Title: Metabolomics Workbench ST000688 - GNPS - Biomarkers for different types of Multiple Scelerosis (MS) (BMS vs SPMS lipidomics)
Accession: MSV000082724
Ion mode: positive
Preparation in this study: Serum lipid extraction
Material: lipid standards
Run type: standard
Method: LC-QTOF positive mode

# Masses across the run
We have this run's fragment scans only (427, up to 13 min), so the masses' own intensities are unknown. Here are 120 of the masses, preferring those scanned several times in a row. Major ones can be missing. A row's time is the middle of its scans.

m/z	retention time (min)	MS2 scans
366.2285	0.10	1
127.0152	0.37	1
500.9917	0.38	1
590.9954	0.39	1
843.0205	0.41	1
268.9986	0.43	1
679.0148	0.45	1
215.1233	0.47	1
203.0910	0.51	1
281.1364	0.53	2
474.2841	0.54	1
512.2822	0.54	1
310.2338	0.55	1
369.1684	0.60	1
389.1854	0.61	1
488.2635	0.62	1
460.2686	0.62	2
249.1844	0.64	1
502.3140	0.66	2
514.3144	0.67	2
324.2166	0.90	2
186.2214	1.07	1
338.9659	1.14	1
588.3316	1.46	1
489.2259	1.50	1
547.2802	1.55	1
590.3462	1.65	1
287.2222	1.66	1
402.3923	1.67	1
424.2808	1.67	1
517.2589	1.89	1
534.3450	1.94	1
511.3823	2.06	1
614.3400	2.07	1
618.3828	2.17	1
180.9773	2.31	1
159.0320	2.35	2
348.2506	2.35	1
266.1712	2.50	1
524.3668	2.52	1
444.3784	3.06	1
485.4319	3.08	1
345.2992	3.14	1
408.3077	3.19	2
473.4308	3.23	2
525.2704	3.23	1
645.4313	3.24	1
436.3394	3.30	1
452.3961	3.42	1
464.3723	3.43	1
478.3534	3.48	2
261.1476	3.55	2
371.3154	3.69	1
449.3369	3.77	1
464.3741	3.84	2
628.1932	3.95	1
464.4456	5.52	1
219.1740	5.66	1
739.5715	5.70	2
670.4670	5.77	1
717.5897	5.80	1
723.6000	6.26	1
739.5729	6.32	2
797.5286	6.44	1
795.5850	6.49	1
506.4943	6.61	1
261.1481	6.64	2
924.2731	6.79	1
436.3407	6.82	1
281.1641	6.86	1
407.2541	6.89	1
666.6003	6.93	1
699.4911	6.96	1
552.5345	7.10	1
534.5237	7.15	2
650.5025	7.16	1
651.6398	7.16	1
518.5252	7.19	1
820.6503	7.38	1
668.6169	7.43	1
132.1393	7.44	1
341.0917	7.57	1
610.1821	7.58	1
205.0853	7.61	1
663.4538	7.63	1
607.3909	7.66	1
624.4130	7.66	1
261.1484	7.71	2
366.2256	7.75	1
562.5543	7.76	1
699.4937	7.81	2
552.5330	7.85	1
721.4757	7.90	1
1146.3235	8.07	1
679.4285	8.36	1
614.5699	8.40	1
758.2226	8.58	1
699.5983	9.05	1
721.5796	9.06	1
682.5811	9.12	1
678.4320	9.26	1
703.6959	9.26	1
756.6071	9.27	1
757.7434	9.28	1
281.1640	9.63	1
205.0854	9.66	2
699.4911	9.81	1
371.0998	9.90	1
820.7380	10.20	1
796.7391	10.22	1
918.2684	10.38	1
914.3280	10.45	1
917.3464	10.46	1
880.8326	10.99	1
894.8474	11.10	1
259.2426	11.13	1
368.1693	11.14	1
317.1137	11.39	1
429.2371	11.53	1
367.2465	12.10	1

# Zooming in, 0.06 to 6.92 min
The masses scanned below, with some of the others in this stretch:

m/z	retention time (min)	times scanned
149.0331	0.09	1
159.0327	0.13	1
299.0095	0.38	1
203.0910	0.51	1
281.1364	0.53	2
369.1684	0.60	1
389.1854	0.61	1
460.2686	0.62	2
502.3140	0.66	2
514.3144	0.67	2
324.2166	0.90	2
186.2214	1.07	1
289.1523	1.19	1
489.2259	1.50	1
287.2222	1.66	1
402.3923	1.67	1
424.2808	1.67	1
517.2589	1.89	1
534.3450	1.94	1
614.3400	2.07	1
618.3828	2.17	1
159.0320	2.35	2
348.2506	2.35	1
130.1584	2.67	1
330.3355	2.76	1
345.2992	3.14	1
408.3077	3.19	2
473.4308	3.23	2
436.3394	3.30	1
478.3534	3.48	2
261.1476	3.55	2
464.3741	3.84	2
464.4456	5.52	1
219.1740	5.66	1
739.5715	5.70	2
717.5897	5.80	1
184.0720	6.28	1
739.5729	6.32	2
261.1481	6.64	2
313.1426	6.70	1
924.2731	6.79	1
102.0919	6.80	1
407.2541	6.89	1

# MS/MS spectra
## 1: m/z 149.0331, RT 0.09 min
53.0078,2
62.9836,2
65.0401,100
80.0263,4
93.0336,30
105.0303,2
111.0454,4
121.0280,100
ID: Ion formula probably C7H5N2O2+.

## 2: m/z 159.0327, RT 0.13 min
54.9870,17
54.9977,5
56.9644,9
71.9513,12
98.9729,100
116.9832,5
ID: Reads as inorganic or metal-containing ion. Confidence 0.80.

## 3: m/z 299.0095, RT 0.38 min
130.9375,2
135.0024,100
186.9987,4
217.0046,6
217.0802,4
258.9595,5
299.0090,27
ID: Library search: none. Ranked ion formulas (unconfirmed): C7H12N2O7PS+ 0.31.

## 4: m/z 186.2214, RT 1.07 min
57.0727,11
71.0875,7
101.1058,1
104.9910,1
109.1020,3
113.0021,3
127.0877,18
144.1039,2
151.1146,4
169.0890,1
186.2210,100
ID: Ion formula C12H28N+; adduct and structure open.

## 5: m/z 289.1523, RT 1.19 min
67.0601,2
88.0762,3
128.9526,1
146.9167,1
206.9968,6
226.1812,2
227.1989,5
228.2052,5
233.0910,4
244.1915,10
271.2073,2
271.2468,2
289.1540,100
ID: Ion formula probably C12H27NaO4P+. Another ion of the same compound would help confirm this.

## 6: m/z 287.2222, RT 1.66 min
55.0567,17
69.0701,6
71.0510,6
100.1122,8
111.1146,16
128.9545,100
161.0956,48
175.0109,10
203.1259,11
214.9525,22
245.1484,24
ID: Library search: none. No formula scored well. By mass alone: 100.1122 C6H14N+, 69.0701 C5H9+.

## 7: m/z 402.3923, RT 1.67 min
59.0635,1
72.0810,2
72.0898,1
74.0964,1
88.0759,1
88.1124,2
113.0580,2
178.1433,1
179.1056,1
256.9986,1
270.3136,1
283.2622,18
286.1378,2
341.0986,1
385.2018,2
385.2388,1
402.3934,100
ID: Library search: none. Ranked ion formulas (unconfirmed): C24H52NO3+ 0.11. By mass alone: 88.1124 C5H14N+, 74.0964 C4H12N+, 72.0810 C4H10N+.

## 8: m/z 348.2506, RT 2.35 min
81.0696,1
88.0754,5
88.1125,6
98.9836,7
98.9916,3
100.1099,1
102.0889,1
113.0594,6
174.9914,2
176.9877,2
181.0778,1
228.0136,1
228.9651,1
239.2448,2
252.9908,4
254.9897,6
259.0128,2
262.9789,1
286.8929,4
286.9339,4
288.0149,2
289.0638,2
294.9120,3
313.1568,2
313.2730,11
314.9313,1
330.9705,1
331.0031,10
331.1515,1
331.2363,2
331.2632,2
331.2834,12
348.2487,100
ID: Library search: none. No formula scored well. By mass alone: 88.1125 C5H14N+, 88.0754 C4H10NO+, 81.0696 C6H9+.

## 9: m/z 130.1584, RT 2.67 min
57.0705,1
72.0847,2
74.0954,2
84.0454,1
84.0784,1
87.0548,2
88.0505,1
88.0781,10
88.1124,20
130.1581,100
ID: Ion formula probably C8H20N+. The call may need more than this one scan. Confidence 0.74.
Assigned peaks: 57.0705: C4H9+ (C4H11N lost); 74.0954: C4H12N+ (C4H8 lost); 88.1124: C5H14N+ (C3H6 lost); 130.1581: C8H20N+ (precursor)

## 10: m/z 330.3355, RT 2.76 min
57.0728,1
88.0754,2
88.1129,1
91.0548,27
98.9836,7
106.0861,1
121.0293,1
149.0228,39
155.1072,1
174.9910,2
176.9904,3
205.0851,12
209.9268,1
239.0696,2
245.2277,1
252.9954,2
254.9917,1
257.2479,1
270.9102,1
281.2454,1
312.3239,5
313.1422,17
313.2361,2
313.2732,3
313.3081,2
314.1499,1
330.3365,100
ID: Ion formula probably C20H44NO2+.

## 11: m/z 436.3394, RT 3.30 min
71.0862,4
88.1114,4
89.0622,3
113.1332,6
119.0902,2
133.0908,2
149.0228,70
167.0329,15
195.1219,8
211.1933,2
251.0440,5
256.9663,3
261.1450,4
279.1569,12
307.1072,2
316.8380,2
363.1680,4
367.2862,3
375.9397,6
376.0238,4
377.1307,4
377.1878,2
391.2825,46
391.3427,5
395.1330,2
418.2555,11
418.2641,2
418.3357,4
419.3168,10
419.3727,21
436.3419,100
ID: Likely formula C26H42O4 ([M+NH4]+, ion C26H46NO4+). This scan alone may not settle the call. Confidence 0.83.
Assigned peaks: 71.0862: C5H11+; 149.0228: C8H5O3+; 167.0329: C8H7O4+; 279.1569: C16H23O4+; 391.2825: C24H39O4+ (C2H7N lost); 436.3419: C26H46NO4+ (precursor)

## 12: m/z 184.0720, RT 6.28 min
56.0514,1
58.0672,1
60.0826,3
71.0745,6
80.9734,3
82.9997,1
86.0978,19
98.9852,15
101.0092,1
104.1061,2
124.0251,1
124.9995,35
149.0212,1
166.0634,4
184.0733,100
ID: Ion formula probably C5H15NO4P+. Possibly formed in the source.

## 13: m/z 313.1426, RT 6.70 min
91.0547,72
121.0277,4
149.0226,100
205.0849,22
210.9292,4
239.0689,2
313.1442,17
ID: Likely Benzyl butyl phthalate, CCCCOC(=O)c1ccccc1C(=O)OCc1ccccc1 or a close isomer (C19H20O4, [M+H]+). Confidence 0.81.
Assigned peaks: 91.0547: C7H7+; 149.0226: C8H5O3+; 205.0849: C12H13O3+; 313.1442: C19H21O4+ (precursor)
Candidates for C19H20O4 [M+H]+, with the chance of each: Benzyl butyl phthalate, CCCCOC(=O)c1ccccc1C(=O)OCc1ccccc1: 0.45; not listed: 0.55

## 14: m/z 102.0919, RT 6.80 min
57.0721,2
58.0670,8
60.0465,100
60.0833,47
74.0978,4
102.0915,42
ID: Ion formula probably C5H12NO+.

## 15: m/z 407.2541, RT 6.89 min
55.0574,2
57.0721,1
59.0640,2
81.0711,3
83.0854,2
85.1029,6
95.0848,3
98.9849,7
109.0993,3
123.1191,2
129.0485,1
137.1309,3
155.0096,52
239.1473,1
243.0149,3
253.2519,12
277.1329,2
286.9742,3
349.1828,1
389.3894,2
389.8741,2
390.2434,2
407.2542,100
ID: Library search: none. Ranked ion formulas (unconfirmed): C20H40O6P+ 0.13. By mass alone: 95.0848 C7H11+.

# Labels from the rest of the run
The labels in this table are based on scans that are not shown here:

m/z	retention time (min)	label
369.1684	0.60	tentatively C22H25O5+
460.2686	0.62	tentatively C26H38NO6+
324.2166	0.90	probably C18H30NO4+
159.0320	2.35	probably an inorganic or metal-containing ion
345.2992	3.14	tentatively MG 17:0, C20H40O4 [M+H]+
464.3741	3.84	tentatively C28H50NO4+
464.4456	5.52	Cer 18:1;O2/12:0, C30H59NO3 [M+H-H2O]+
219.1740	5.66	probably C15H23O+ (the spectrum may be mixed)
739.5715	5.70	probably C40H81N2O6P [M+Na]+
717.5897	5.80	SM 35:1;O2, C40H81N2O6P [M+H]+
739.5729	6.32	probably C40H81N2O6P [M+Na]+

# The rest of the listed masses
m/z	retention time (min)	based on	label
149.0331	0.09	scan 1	tentatively C7H5N2O2+
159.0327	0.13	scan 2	probably an inorganic or metal-containing ion
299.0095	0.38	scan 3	no label
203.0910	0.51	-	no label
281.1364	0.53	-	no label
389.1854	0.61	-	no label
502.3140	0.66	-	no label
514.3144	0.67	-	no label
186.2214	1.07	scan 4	probably C12H28N+
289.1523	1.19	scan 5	tentatively C12H27NaO4P+
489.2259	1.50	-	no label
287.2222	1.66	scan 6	no label
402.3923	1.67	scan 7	no label
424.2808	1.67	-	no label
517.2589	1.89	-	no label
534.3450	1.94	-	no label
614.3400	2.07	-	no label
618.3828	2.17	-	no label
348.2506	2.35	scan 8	no label
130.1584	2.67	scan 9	tentatively C8H20N+
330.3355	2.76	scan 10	tentatively C20H44NO2+
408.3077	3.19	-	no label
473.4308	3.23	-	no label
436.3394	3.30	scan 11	probably C26H42O4 [M+NH4]+
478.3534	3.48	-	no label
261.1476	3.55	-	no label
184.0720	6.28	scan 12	tentatively C5H15NO4P+
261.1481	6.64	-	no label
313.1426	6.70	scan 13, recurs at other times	likely Benzyl butyl phthalate or an isomer, C19H20O4 [M+H]+, usually a lab contaminant (perhaps background, or a peak's tail)
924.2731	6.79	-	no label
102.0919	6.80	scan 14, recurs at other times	tentatively C5H12NO+ (perhaps background, or a peak's tail)
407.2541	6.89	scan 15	no label